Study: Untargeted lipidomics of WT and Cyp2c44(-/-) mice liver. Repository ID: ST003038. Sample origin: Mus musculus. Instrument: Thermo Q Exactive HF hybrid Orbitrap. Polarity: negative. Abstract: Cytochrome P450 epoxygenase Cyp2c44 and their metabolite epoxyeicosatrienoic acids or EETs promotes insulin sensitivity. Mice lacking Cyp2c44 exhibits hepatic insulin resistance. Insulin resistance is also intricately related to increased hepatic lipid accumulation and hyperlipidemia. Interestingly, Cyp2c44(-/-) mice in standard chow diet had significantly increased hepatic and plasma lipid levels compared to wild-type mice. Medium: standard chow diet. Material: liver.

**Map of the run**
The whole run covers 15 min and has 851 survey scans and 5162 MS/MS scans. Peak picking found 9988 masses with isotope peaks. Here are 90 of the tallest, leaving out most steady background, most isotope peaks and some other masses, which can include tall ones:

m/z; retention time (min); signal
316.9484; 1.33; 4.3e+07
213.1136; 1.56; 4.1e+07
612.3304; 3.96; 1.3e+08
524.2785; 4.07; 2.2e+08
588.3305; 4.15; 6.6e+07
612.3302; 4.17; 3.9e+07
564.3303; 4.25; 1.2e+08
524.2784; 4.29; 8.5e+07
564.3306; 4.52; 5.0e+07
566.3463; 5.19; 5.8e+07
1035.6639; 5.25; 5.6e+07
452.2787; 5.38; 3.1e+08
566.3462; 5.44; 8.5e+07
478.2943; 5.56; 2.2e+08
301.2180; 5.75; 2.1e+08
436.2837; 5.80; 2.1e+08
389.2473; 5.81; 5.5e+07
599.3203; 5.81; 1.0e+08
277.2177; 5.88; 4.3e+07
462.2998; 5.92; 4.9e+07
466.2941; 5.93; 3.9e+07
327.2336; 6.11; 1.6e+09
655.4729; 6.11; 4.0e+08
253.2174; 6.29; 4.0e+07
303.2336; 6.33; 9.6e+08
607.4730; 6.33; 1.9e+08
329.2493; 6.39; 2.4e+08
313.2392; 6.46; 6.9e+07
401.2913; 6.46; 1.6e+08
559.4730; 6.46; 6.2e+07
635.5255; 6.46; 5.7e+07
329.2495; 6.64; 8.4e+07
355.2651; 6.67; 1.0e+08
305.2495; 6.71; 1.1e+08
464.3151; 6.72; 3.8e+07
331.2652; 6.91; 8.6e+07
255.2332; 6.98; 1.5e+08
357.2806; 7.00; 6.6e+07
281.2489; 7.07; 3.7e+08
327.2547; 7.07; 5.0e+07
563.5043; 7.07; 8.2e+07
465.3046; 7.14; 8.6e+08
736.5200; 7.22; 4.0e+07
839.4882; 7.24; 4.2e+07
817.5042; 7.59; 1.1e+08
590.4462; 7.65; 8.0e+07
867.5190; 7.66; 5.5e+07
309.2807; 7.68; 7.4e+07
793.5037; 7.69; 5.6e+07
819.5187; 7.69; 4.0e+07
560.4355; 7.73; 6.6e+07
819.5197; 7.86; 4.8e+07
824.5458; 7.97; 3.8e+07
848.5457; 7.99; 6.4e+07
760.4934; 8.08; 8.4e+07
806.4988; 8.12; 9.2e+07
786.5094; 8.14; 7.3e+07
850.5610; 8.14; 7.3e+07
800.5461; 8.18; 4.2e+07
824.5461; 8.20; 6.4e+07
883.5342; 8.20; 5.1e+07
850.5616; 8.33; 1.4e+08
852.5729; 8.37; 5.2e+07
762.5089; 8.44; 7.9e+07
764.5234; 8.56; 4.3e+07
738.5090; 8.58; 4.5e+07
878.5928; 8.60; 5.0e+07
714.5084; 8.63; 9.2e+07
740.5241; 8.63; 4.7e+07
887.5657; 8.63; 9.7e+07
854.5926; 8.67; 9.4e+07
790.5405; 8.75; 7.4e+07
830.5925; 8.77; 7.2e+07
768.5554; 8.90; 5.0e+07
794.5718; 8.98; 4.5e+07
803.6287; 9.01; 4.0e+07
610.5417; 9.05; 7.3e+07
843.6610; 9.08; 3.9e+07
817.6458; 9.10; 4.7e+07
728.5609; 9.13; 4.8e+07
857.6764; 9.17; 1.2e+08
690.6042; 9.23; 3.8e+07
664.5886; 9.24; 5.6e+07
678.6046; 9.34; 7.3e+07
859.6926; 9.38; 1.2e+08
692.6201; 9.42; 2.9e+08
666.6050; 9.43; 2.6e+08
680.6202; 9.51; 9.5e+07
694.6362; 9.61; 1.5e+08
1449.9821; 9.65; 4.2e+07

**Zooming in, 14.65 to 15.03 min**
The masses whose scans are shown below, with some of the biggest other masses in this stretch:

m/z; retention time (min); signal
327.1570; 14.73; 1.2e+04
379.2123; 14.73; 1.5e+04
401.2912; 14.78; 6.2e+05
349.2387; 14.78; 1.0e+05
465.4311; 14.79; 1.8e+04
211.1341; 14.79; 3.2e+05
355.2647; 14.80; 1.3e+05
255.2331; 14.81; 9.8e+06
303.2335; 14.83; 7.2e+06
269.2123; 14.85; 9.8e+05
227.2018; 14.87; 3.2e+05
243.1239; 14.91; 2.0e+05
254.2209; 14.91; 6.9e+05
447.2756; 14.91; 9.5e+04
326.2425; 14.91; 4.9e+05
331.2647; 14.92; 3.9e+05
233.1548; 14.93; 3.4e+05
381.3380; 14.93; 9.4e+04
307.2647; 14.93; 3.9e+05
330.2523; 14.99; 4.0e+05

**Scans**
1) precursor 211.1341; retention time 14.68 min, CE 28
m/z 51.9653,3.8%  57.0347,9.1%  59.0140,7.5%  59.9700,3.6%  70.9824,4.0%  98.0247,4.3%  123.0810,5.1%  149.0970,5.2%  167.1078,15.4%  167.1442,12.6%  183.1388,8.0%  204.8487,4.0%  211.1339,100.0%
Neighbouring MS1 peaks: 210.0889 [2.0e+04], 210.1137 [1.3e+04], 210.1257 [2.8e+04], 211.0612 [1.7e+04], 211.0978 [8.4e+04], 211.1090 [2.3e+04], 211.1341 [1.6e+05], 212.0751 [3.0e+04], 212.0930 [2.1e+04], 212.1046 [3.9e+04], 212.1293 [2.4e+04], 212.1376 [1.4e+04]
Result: C12H19O3-; most likely C12H20O3 as [M-H]-. No structure assigned. (p = 0.93).
Peak assignments:
  211.1339 precursor
  183.1388 C11H19O2- (loss of CO)
  167.1442 C11H19O- (loss of CO2)
  167.1078 C10H15O2- (loss of C2H4O)
  149.0970 C10H13O- (loss of C2H6O2)
  123.0810 C8H11O- (loss of C4H8O2)
  59.0140 C2H3O2-
  57.0347 C3H5O-

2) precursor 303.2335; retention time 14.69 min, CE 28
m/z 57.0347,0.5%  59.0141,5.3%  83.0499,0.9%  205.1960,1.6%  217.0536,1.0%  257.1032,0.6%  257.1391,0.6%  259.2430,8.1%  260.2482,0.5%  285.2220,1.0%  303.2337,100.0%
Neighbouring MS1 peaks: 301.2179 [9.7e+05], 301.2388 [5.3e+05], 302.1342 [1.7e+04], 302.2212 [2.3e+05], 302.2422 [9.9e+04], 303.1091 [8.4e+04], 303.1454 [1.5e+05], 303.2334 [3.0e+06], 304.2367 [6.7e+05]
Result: C20H31O2-; most likely C20H32O2 as [M-H]-. No structure assigned. (p = 0.96).
Peak assignments:
  303.2337 precursor
  285.2220 C20H29O- (loss of H2O)
  259.2430 C19H31- (loss of CO2)
  205.1960 C15H25- (loss of C5H6O2)
  83.0499 C5H7O-
  59.0141 C2H3O2-
  57.0347 C3H5O-

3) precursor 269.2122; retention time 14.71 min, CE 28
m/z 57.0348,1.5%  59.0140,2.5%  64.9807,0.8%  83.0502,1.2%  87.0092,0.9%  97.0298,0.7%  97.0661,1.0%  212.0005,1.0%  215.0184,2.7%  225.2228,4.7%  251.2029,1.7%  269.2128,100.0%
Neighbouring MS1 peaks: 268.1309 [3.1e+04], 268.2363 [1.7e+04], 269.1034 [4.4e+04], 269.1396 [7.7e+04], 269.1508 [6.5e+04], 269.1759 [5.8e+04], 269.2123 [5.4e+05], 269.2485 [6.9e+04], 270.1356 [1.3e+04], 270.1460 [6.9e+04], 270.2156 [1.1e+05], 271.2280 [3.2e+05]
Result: Ion formula C16H29O3-; adduct and structure open. (p = 1.00).
Peak assignments:
  269.2128 precursor
  251.2029 C16H27O2- (loss of H2O)
  225.2228 C15H29O- (loss of CO2)
  97.0661 C6H9O-
  97.0298 C5H5O2-
  87.0092 C3H3O3-
  83.0502 C5H7O-
  59.0140 C2H3O2-
  57.0348 C3H5O-

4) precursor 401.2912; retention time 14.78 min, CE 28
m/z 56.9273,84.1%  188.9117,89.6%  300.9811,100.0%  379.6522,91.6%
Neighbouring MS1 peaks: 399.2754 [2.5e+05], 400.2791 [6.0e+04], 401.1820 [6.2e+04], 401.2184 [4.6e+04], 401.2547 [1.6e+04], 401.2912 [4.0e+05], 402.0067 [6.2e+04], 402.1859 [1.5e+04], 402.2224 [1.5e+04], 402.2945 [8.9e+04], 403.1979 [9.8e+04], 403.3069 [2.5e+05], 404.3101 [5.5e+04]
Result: Tentative composition C22H41O6-. Some main peaks are unassigned, so the spectrum may be mixed.

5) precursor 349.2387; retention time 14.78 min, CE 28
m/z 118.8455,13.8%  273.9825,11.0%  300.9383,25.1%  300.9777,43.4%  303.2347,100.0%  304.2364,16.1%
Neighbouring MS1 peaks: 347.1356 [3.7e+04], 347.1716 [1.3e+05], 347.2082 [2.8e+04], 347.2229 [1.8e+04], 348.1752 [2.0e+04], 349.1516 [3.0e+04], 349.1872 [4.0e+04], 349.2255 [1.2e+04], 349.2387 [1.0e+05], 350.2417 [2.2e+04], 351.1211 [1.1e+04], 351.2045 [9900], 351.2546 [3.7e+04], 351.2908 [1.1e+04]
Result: Ion formula C21H33O4-; adduct and structure open. Some main peaks are unassigned, so the spectrum may be mixed.

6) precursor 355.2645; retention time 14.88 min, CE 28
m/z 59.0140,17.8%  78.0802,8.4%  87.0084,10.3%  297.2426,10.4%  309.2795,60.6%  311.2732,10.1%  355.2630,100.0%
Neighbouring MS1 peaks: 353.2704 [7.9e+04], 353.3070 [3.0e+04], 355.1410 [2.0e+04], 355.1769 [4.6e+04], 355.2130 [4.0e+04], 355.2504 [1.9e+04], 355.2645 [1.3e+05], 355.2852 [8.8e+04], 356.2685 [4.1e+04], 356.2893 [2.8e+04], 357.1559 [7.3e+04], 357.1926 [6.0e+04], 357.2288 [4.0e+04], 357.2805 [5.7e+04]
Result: Tentative composition C24H35O2-. This scan alone may not settle the call. The spectrum may be mixed.

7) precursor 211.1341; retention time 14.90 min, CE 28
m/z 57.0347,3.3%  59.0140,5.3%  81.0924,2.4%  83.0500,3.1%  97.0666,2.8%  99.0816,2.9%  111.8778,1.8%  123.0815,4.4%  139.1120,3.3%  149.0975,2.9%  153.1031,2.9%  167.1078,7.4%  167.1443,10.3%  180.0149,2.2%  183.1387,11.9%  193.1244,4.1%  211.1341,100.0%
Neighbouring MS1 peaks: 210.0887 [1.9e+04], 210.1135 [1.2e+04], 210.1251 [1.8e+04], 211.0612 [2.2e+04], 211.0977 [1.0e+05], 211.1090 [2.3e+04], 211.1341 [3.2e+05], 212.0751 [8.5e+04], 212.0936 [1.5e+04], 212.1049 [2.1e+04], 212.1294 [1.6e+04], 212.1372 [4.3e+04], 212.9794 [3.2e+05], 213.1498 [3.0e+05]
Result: C12H19O3-; most likely C12H20O3 as [M-H]-. No structure assigned. (p = 0.92).
Peak assignments:
  211.1341 precursor
  193.1244 C12H17O2- (loss of H2O)
  183.1387 C11H19O2- (loss of CO)
  167.1443 C11H19O- (loss of CO2)
  167.1078 C10H15O2- (loss of C2H4O)
  149.0975 C10H13O- (loss of C2H6O2)
  123.0815 C8H11O- (loss of C4H8O2)
  99.0816 C6H11O-
  97.0666 C6H9O-
  83.0500 C5H7O-
  59.0140 C2H3O2-
  57.0347 C3H5O-

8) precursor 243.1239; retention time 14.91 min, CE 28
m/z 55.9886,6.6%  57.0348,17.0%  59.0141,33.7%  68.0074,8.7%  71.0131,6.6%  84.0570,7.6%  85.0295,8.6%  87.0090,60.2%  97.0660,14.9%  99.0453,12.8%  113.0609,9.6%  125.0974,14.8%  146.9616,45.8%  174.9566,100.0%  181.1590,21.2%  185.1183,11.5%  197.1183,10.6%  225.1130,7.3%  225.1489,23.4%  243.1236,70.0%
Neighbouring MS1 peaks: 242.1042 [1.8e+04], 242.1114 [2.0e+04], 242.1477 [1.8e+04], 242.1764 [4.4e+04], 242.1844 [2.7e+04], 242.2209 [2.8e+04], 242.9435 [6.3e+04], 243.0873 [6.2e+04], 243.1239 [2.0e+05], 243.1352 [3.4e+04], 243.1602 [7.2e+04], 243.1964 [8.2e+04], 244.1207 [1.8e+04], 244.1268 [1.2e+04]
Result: Tentative composition C12H19O5-. The spectrum may be mixed.

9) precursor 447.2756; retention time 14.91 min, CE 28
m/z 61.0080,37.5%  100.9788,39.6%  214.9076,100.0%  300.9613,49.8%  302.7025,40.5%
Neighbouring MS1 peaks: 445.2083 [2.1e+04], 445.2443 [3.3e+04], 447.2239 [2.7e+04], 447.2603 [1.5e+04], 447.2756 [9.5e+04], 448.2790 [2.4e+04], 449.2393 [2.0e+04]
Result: Tentative composition C26H39O6-. Some main peaks are unassigned, so the spectrum may be mixed.

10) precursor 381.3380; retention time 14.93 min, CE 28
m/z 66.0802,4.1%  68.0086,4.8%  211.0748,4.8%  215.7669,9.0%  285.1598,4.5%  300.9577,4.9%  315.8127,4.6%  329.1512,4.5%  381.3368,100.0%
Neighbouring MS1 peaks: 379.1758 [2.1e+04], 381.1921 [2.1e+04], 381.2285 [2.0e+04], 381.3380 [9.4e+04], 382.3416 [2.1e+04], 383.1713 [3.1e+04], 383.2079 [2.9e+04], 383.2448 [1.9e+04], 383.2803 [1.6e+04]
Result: Tentative composition C24H45O3-.

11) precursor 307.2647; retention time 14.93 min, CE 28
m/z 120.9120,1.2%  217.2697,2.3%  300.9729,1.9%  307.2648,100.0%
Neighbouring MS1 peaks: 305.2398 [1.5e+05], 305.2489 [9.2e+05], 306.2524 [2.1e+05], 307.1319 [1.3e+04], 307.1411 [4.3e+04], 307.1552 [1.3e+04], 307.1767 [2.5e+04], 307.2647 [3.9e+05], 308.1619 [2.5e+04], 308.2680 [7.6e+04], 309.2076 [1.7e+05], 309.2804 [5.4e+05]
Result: Tentative composition C20H35O2-.

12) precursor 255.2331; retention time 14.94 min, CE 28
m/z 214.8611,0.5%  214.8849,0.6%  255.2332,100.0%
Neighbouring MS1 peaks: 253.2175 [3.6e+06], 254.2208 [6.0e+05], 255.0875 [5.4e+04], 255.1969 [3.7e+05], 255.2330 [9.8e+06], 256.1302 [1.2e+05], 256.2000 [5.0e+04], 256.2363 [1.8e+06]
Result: Ion formula C16H31O2-; adduct and structure open. This scan alone may not settle the call.

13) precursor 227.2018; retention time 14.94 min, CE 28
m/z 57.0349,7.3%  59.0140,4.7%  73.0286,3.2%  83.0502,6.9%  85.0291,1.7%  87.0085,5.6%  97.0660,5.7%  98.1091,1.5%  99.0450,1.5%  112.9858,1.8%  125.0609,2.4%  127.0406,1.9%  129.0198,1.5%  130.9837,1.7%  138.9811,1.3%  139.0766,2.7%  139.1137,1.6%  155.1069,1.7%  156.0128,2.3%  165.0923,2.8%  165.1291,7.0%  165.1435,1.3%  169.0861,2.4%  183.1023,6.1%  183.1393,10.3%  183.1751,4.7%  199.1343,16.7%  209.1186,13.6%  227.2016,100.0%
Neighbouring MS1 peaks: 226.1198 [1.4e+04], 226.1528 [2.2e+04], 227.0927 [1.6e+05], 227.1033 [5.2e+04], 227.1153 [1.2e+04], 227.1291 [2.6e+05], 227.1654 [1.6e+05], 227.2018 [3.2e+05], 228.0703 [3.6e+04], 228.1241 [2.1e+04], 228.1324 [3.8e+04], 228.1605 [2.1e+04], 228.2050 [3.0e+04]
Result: Ion formula C14H27O2-; adduct and structure open. The spectrum may be mixed.

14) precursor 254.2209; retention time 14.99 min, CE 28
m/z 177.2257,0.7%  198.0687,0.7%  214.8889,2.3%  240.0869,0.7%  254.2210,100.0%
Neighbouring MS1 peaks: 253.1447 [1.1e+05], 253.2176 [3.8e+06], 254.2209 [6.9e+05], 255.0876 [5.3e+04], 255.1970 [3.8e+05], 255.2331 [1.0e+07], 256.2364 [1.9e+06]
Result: Tentative composition C16H29O2-. The selected precursor is its M+1 isotope peak.

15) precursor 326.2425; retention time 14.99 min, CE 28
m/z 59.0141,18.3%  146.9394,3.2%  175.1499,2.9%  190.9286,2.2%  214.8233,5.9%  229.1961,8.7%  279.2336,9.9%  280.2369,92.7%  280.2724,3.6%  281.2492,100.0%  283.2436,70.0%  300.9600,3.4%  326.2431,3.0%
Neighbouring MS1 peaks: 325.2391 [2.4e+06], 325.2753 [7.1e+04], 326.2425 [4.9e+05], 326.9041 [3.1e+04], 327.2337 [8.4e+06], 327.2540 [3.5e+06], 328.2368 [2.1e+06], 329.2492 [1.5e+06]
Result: Tentative composition C19H33O4-. The selected precursor is its M+1 isotope peak.

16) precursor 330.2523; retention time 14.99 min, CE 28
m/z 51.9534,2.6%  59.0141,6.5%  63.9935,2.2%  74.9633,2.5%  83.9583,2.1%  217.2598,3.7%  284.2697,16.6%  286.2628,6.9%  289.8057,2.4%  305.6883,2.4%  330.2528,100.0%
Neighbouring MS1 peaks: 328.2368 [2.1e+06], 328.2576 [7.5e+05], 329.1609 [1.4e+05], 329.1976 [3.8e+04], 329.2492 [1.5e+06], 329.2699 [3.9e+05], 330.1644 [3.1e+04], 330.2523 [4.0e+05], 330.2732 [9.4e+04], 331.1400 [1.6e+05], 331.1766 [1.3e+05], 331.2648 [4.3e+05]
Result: Precursor loses CO2 to 286.2628. Small ions: 59.0141 C2H3O2-.

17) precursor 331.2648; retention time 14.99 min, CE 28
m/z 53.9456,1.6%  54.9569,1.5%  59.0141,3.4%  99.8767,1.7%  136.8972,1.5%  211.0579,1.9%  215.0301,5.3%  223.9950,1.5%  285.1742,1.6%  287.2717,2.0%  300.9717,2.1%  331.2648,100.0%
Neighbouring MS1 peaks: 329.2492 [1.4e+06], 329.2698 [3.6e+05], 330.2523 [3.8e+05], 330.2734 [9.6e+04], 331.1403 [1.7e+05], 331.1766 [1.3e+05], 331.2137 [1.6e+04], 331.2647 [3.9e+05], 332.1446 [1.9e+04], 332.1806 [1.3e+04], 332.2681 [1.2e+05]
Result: Tentative composition C22H35O2-. This scan alone may not settle the call.

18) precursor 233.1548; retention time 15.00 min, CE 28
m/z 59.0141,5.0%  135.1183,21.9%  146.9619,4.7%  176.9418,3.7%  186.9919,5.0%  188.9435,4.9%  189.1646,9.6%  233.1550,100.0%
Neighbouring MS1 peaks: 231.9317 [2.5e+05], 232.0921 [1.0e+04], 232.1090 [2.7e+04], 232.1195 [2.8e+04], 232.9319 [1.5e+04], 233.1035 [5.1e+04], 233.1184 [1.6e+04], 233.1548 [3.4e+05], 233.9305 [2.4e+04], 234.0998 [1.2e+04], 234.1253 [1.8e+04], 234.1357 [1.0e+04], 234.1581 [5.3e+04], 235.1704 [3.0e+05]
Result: Tentatively the lipid FA 15:4 (C15H22O2, [M-H]-). (p = 0.64).
Peak assignments:
  233.1550 precursor
  189.1646 C14H21- (loss of CO2)
  135.1183 C10H15- (loss of C5H6O2)
  59.0141 C2H3O2-

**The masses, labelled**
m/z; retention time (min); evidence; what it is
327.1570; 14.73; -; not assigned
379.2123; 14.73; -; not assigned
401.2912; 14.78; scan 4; tentatively C22H41O6- (the spectrum may be mixed)
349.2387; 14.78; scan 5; probably C21H33O4- (the spectrum may be mixed)
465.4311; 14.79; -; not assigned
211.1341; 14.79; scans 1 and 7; probably C12H20O3 [M-H]-
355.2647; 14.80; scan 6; tentatively C24H35O2- (the spectrum may be mixed)
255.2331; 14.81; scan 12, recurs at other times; probably C16H31O2- (perhaps background, or a peak's tail)
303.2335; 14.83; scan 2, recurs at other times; probably C20H32O2 [M-H]- (perhaps background, or a peak's tail)
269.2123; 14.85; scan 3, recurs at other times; C16H29O3- (perhaps background, or a peak's tail)
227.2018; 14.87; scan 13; probably C14H27O2- (the spectrum may be mixed)
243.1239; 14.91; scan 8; tentatively C12H19O5- (the spectrum may be mixed)
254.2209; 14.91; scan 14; perhaps an isotope peak of C16H29O2-
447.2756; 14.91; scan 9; tentatively C26H39O6- (the spectrum may be mixed)
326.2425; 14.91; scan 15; perhaps an isotope peak of C19H33O4-
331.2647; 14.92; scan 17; tentatively C22H35O2-
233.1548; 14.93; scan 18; tentatively FA 15:4, C15H22O2 [M-H]-
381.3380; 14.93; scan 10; tentatively C24H45O3-
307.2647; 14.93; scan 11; tentatively C20H35O2-
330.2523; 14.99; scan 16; not assigned